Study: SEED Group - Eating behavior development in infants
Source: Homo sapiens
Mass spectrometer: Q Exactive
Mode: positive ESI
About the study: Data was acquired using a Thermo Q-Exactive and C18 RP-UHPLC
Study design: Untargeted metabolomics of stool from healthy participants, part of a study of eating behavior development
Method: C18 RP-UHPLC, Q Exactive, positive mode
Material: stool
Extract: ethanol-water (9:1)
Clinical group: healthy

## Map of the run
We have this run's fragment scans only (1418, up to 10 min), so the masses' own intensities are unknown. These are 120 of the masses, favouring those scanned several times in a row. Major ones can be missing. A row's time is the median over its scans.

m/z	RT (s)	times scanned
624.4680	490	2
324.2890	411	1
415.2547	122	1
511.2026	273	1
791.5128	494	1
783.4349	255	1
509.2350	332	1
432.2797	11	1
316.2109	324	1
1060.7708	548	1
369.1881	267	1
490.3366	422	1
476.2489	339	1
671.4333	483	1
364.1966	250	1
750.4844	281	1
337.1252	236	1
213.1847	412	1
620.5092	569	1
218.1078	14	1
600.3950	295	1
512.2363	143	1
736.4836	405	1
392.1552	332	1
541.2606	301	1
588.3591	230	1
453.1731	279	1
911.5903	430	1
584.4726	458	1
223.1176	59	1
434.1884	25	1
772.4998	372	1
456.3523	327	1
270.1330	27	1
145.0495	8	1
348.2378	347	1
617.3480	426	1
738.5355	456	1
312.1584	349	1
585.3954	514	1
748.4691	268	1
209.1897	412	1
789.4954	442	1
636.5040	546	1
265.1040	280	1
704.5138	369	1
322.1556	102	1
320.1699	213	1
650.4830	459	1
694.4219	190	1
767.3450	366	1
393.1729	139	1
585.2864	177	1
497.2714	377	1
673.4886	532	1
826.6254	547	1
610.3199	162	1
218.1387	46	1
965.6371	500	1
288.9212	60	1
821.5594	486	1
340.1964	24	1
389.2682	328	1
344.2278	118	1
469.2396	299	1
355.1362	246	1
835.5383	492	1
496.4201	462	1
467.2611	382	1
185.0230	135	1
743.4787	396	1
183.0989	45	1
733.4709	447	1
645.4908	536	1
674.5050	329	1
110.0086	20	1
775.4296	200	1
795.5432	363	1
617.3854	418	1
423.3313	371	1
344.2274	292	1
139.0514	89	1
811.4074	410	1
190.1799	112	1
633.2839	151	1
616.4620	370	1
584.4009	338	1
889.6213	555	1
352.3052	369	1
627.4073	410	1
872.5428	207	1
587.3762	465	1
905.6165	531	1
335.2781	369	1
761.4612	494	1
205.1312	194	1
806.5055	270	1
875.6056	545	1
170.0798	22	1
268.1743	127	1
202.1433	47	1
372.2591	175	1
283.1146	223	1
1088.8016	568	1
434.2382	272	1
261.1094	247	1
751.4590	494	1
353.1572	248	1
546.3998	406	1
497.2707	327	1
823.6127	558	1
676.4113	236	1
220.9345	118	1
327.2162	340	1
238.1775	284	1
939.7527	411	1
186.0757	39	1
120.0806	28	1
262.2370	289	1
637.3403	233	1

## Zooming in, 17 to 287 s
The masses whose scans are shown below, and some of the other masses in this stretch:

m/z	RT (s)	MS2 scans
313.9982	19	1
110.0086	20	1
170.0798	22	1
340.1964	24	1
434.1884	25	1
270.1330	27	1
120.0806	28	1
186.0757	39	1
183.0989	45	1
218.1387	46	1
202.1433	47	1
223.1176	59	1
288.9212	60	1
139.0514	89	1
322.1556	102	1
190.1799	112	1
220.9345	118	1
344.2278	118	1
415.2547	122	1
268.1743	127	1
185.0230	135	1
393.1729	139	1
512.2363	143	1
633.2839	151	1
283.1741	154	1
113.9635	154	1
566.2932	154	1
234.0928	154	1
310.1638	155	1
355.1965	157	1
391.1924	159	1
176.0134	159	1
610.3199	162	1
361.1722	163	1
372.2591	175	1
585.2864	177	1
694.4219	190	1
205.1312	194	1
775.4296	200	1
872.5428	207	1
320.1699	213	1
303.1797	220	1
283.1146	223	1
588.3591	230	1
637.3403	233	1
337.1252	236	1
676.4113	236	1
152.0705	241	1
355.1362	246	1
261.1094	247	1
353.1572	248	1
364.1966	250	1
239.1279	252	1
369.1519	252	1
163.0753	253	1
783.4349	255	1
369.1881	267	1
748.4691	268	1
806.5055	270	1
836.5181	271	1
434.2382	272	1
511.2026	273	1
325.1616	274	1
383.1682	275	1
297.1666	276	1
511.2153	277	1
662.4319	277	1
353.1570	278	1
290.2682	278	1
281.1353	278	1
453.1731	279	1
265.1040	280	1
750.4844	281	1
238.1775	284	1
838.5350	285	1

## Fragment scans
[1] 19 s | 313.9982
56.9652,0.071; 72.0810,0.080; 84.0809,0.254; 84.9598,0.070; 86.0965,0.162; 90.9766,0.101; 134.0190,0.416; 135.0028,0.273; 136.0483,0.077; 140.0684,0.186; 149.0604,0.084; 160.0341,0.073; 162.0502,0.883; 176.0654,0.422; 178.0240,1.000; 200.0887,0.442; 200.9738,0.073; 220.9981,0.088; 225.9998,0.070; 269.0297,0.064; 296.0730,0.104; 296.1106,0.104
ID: Low-mass fragments fit 86.0965 C5H12N+, 84.0809 C5H10N+, 72.0810 C4H10N+. Commonly read as 86.0965 (leucine or isoleucine immonium), 84.0809 (lysine or pipecolate immonium), though other structures fit. No formula scored well. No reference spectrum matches.

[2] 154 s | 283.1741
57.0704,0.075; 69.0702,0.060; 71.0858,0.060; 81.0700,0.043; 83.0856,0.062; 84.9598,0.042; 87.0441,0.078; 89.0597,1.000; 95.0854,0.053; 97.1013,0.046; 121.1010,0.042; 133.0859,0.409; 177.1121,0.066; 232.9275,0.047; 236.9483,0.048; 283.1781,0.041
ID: Likely Hexaethylene glycol, OCCOCCOCCOCCOCCOCCO or a close isomer (C12H26O7, [M+H]+). Confidence 0.85. Class: Organooxygen compounds.
Candidates for C12H26O7 [M+H]+, with the chance of each: 0.47 Hexaethylene glycol, OCCOCCOCCOCCOCCOCCO; 0.53 something else
Assigned peaks: 57.0704: C4H9+; 69.0702: C5H9+; 71.0858: C5H11+; 81.0700: C6H9+; 83.0856: C6H11+; 87.0441: C4H7O2+; 89.0597: C4H9O2+; 95.0854: C7H11+; 97.1013: C7H13+; 121.1010: C9H13+; 177.1121: C8H17O4+; 283.1781: C12H27O7+ (precursor)

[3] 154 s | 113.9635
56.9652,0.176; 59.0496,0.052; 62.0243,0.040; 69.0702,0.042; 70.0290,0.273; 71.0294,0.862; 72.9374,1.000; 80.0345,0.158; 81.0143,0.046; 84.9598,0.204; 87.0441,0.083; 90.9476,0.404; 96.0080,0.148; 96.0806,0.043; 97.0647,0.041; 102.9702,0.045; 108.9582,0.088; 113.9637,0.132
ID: Probably not a sample metabolite as such: iron adduct ion, FeC2H4NO+. This scan alone may not settle the call. Confidence 0.95.

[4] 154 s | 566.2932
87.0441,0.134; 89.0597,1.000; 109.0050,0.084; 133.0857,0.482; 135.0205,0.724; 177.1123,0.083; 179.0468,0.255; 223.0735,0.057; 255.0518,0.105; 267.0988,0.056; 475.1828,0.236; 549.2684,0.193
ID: Losses from the precursor: NH3 to 549.2684. Low-mass fragments fit 89.0597 C4H9O2+, 87.0441 C4H7O2+. Commonly read as 89.0597 (polyethylene glycol unit), though other structures fit. Formula candidates: C27H45NNaO10+ 0.32. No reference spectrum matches.

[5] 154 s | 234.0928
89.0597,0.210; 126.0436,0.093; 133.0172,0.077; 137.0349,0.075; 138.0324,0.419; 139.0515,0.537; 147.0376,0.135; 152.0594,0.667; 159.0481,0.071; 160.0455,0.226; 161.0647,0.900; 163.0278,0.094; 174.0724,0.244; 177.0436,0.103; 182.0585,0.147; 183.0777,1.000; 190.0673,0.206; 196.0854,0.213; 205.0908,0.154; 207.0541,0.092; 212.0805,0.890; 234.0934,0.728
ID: Losses from the precursor: C2H4O2 to 174.0724. No formula scored well. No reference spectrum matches.

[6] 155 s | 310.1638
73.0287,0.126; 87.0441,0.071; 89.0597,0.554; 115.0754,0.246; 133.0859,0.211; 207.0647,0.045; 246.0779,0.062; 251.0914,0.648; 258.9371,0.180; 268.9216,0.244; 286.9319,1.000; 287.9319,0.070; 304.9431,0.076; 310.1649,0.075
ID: Ion formula probably C16H24NO5+. Confidence 0.69. Class: Cinnamic acids and derivatives.
Assigned peaks: 73.0287: C3H5O2+; 87.0441: C4H7O2+; 89.0597: C4H9O2+; 115.0754: C6H11O2+; 207.0647: C11H11O4+; 251.0914: C13H15O5+; 310.1649: C16H24NO5+ (precursor)

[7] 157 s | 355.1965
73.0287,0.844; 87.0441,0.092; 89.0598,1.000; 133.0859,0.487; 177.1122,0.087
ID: C15H31O9+; most likely C15H30O9 as [M+H]+. No structure assigned. Confidence 0.71.
Candidates for C15H30O9 [M+H]+, with the chance of each: 0.27 O=C(O)CCOCCOCCOCCOCCOCCOCCO; 0.12 O=COCCOCCOCCOCCOCCOCCOCCO (in silico); 0.61 something else
Assigned peaks: 73.0287: C3H5O2+; 87.0441: C4H7O2+; 89.0598: C4H9O2+; 177.1122: C8H17O4+

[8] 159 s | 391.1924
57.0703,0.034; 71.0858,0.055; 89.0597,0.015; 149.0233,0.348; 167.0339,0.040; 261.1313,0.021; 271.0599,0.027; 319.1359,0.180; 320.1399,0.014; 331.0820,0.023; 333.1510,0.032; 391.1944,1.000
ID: C16H32NaO9+; most likely C16H32O9 as [M+Na]+. No structure assigned. This ion alone may not settle the call. Confidence 0.77.
Assigned peaks: 57.0703: C4H9+; 71.0858: C5H11+; 89.0597: C4H9O2+; 149.0233: C8H5O3+; 167.0339: C8H7O4+; 261.1313: C10H22NaO6+; 319.1359: C12H24NaO8+; 333.1510: C13H26NaO8+; 391.1944: C16H32NaO9+ (precursor)

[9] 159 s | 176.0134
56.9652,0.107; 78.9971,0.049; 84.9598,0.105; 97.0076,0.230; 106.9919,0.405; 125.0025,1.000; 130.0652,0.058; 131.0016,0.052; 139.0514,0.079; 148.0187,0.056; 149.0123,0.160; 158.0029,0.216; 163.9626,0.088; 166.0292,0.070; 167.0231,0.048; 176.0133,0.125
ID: Probably not a sample metabolite as such: calcium adduct ion, CaC6H6N3O+. Confidence 0.83.

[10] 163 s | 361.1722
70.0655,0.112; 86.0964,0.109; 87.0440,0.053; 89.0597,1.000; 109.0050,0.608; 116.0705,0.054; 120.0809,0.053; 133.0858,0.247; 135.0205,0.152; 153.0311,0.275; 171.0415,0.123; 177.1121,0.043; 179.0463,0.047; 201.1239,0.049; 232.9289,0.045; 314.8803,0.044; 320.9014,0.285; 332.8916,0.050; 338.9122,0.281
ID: Low-mass fragments fit 120.0809 C8H10N+, 116.0705 C5H10NO2+, 89.0597 C4H9O2+, 87.0440 C4H7O2+, 86.0964 C5H12N+, 70.0655 C4H8N+. Commonly read as 89.0597 (polyethylene glycol unit), though other structures fit. No formula scored well. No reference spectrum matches.

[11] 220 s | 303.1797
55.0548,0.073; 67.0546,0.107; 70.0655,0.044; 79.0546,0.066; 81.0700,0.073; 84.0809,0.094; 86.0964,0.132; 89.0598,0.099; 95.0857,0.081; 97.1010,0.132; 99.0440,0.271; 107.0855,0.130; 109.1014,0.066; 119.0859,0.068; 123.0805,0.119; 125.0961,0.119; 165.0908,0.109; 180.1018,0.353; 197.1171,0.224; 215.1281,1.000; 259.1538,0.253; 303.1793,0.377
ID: Low-mass fragments fit 119.0859 C9H11+, 109.1014 C8H13+, 107.0855 C8H11+, 97.1010 C7H13+, 95.0857 C7H11+, 89.0598 C4H9O2+, 86.0964 C5H12N+, 84.0809 C5H10N+, 81.0700 C6H9+, 79.0546 C6H7+, 67.0546 C5H7+, 55.0548 C4H7+. No formula scored well. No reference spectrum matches.

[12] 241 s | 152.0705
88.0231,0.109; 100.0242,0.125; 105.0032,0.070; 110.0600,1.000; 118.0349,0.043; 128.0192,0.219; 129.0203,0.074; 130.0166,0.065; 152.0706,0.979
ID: [M+H]+ of C8H9NO2; a weak lead is Acetaminophen, CC(=O)Nc1ccc(O)cc1 or something close to it. Confidence 0.62.
Candidates for C8H9NO2 [M+H]+, with the chance of each: 0.26 Acetaminophen, CC(=O)Nc1ccc(O)cc1; 0.74 something else
Assigned peaks: 110.0600: C6H8NO+; 152.0706: C8H10NO2+ (precursor)

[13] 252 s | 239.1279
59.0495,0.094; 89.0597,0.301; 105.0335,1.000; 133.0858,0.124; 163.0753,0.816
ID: C13H19O4+; most likely C13H18O4 as [M+H]+. No structure assigned. Confidence 0.97.
Candidates for C13H18O4 [M+H]+, with the chance of each: 0.14 2-[2-(2-methoxyethoxy)ethoxy]-1-phenylethanone, COCCOCCOCC(=O)c1ccccc1; 0.09 1-(2-hydroxypropoxy)propan-2-yl benzoate, CC(O)COCC(C)OC(=O)c1ccccc1; 0.77 something else
Assigned peaks: 59.0495: C3H7O+; 89.0597: C4H9O2+; 105.0335: C7H5O+; 163.0753: C10H11O2+

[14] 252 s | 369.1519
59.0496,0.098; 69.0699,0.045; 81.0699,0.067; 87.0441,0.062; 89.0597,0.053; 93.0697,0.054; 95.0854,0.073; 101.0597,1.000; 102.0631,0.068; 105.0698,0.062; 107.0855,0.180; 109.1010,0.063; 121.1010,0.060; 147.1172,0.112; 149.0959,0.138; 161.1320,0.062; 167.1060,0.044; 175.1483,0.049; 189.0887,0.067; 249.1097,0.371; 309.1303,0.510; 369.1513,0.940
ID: C16H26NaO8+; most likely C16H26O8 as [M+Na]+. No structure assigned. Confidence 0.95.
Assigned peaks: 59.0496: C3H7O+; 69.0699: C5H9+; 81.0699: C6H9+; 87.0441: C4H7O2+; 89.0597: C4H9O2+; 93.0697: C7H9+; 95.0854: C7H11+; 101.0597: C5H9O2+; 105.0698: C8H9+; 107.0855: C8H11+; 109.1010: C8H13+; 121.1010: C9H13+; 147.1172: C11H15+; 149.0959: C10H13O+; 161.1320: C12H17+; 167.1060: C10H15O2+; 175.1483: C13H19+; 189.0887: C10H14NaO2+; 249.1097: C12H18NaO4+; 309.1303: C14H22NaO6+; 369.1513: C16H26NaO8+ (precursor)

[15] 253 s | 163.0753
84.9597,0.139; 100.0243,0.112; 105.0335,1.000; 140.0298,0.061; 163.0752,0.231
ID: Composition C10H11O2+; not identified further. Possibly formed in the source. Confidence 1.00.
Assigned peaks: 105.0335: C7H5O+; 163.0752: C10H11O2+ (precursor)

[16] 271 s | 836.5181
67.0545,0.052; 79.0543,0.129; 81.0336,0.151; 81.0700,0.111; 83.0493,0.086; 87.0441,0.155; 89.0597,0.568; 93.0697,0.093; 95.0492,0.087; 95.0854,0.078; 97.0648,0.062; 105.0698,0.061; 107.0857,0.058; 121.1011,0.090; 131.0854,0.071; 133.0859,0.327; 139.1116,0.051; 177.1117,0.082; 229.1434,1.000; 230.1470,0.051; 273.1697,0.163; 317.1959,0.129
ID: Low-mass fragments fit 131.0854 C10H11+, 121.1011 C9H13+, 107.0857 C8H11+, 105.0698 C8H9+, 95.0854 C7H11+, 95.0492 C6H7O+, 93.0697 C7H9+, 89.0597 C4H9O2+, 87.0441 C4H7O2+, 83.0493 C5H7O+, 81.0700 C6H9+, 81.0336 C5H5O+, 79.0543 C6H7+, 67.0545 C5H7+. Commonly read as 89.0597 (polyethylene glycol unit), though other structures fit. No formula scored well. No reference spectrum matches.

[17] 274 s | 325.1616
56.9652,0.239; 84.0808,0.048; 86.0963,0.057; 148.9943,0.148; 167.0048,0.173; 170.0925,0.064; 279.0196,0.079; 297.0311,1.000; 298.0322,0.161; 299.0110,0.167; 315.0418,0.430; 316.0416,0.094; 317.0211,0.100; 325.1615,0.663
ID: Ion formula probably C15H26NaO6+. This scan alone may not settle the call. Much of the strong signal is not assigned to this ion.

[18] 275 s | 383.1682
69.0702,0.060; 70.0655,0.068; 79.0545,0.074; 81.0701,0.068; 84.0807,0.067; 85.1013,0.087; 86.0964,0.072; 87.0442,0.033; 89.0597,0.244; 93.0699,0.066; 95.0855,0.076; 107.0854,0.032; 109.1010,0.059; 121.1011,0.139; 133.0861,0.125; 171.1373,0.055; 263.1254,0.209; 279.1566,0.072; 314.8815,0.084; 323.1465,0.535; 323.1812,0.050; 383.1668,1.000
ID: Losses from the precursor: C2H4O2 to 323.1465. Low-mass fragments fit 121.1011 C9H13+, 109.1010 C8H13+, 107.0854 C8H11+, 95.0855 C7H11+, 93.0699 C7H9+, 89.0597 C4H9O2+, 87.0442 C4H7O2+, 86.0964 C5H12N+, 85.1013 C6H13+, 84.0807 C5H10N+, 81.0701 C6H9+, 79.0545 C6H7+, 70.0655 C4H8N+, 69.0702 C5H9+. Commonly read as 89.0597 (polyethylene glycol unit), though other structures fit. No formula scored well. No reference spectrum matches.

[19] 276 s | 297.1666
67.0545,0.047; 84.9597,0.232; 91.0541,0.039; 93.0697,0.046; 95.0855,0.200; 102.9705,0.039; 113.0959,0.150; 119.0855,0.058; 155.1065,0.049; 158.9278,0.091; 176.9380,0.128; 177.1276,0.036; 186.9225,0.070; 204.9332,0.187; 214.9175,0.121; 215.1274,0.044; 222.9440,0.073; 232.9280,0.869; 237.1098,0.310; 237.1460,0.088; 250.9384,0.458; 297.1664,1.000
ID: Likely inorganic or metal-containing ion. Confidence 0.80.

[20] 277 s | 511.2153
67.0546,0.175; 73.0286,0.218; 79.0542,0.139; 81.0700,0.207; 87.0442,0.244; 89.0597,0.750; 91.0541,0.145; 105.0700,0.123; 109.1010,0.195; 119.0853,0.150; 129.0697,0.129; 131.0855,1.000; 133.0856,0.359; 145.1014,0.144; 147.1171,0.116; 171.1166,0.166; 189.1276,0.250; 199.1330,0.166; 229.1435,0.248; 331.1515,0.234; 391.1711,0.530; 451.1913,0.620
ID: Losses from the precursor: C6H12O6 to 331.1515. Low-mass fragments fit 171.1166 C13H15+, 147.1171 C11H15+, 145.1014 C11H13+, 131.0855 C10H11+, 129.0697 C10H9+, 119.0853 C9H11+, 109.1010 C8H13+, 105.0700 C8H9+, 91.0541 C7H7+, 89.0597 C4H9O2+, 87.0442 C4H7O2+, 81.0700 C6H9+, 79.0542 C6H7+, 73.0286 C3H5O2+, 67.0546 C5H7+. Commonly read as 89.0597 (polyethylene glycol unit), though other structures fit. Formula candidates: C23H36NaO11+ 0.15. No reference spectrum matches.

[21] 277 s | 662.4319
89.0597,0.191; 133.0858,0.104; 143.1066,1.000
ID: [M+NH4]+ of C30H60O14, probably CCCCCC(=O)OCCOCCOCCOCCOCCOCCOCCOCCOCCOCCOCCOCCO. Confidence 0.74. Class: Fatty Acyls.
Candidates for C30H60O14 [M+NH4]+, with the chance of each: 0.74 CCCCCC(=O)OCCOCCOCCOCCOCCOCCOCCOCCOCCOCCOCCOCCO; 0.26 something else
Assigned peaks: 89.0597: C4H9O2+ (*CCOCCO); 143.1066: C8H15O2+ (*CCOC(=O)CCCCC)

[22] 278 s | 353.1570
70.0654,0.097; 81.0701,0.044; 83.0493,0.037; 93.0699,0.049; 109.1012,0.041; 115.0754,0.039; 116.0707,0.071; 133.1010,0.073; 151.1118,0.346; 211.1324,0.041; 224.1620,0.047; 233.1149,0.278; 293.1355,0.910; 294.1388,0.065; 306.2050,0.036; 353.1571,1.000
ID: Losses from the precursor: C2H4O2 to 293.1355. Low-mass fragments fit 151.1118 C10H15O+, 116.0707 C5H10NO2+, 93.0699 C7H9+, 70.0654 C4H8N+. No formula scored well. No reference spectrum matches.

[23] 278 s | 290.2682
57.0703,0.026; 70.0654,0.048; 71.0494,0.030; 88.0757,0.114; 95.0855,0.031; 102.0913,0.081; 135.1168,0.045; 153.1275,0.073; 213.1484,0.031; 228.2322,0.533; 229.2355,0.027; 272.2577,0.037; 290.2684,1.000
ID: Likely 2-[decyl-[2-(2-hydroxyethoxy)ethyl]amino]ethanol, CCCCCCCCCCN(CCO)CCOCCO or a close isomer (C16H35NO3, [M+H]+). Confidence 0.73.
Assigned peaks: 57.0703: C4H9+; 70.0654: C4H8N+; 71.0494: C4H7O+; 88.0757: C4H10NO+; 95.0855: C7H11+; 102.0913: C5H12NO+; 135.1168: C10H15+; 153.1275: C10H17O+; 228.2322: C14H30NO+; 272.2577: C16H34NO2+; 290.2684: C16H36NO3+ (precursor)

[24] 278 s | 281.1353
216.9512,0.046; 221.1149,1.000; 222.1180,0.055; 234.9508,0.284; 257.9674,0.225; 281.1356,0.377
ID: Likely metal adduct ion. Confidence 0.56.

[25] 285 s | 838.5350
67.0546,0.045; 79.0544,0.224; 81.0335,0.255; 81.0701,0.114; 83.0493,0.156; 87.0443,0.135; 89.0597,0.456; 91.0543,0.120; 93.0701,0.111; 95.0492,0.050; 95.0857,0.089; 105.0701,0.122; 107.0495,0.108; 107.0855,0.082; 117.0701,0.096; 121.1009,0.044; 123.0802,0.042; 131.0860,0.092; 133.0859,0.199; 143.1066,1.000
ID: Low-mass fragments fit 131.0860 C10H11+, 117.0701 C9H9+, 107.0855 C8H11+, 107.0495 C7H7O+, 105.0701 C8H9+, 95.0857 C7H11+, 95.0492 C6H7O+, 93.0701 C7H9+, 91.0543 C7H7+, 89.0597 C4H9O2+, 87.0443 C4H7O2+, 83.0493 C5H7O+, 81.0701 C6H9+, 79.0544 C6H7+. Commonly read as 89.0597 (polyethylene glycol unit), though other structures fit. No formula scored well. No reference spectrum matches.

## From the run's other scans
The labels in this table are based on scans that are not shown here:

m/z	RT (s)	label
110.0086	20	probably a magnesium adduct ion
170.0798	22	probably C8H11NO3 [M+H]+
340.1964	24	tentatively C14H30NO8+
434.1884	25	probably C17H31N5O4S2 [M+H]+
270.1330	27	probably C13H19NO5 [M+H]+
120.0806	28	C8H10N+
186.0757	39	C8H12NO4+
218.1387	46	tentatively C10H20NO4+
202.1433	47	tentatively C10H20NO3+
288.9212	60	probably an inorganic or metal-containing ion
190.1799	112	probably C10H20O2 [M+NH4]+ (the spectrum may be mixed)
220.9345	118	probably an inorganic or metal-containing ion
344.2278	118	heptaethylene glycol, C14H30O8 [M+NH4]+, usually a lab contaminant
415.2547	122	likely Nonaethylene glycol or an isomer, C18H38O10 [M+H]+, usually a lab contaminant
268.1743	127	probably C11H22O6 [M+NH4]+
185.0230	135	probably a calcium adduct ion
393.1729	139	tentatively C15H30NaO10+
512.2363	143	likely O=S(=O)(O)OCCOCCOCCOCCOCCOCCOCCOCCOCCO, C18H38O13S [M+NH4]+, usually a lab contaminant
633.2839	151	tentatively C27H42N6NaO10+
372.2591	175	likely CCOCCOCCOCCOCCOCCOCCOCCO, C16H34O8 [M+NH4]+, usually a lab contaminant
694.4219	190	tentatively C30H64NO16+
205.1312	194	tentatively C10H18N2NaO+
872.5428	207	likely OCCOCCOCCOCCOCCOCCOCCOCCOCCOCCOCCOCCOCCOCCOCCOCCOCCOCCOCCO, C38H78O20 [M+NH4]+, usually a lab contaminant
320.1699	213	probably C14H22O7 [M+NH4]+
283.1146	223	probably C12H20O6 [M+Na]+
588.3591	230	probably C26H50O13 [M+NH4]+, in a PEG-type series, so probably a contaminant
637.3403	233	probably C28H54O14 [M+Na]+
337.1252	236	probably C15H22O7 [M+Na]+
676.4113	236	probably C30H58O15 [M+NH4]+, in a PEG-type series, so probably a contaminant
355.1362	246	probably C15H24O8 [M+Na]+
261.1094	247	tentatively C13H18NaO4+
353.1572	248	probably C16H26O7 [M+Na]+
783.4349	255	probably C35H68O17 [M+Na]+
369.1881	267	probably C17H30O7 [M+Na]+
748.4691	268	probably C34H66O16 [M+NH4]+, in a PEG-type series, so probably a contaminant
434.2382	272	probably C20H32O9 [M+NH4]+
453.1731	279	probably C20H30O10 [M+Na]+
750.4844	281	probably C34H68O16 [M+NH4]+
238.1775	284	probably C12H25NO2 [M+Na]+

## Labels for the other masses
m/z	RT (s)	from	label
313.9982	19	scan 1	unknown
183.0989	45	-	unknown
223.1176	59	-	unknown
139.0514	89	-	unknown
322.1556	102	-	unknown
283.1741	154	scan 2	likely Hexaethylene glycol or an isomer, C12H26O7 [M+H]+, usually a lab contaminant
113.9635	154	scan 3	probably an iron adduct ion
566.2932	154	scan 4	unknown
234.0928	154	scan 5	unknown
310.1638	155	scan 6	tentatively C16H24NO5+
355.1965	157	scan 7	probably C15H30O9 [M+H]+
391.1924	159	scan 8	probably C16H32O9 [M+Na]+
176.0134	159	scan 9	probably a calcium adduct ion
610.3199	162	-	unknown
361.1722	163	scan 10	unknown
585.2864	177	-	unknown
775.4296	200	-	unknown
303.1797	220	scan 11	unknown
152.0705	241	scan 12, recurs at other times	tentatively Acetaminophen or an isomer, C8H9NO2 [M+H]+ (perhaps background, or a peak's tail)
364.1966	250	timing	probably [M+NH4]+ of the molecule that gives 369.1519 (C16H26O8)
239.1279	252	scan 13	probably C13H18O4 [M+H]+
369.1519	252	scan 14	probably C16H26O8 [M+Na]+
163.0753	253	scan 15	C10H11O2+
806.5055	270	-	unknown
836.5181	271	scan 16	unknown
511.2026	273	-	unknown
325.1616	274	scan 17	tentatively C15H26NaO6+ (the spectrum may be mixed)
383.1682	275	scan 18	unknown
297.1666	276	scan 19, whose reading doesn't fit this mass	unknown
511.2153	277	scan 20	unknown
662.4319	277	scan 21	likely CCCCCC(=O)OCCOCCOCCOCCOCCOCCOCCOCCOCCOCCOCCOCCO, C30H60O14 [M+NH4]+, usually a lab contaminant
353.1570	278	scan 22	unknown
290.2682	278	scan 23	likely 2-[decyl-[2-(2-hydroxyethoxy)ethyl]amino]ethanol or an isomer, C16H35NO3 [M+H]+, usually a lab contaminant
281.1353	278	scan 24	probably a metal adduct ion
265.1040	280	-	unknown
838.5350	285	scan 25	unknown

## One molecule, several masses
- At 252 s, 2 masses probably come from one molecule, C16H26O8: 369.1519 [M+Na]+ and 364.1966 [M+NH4]+.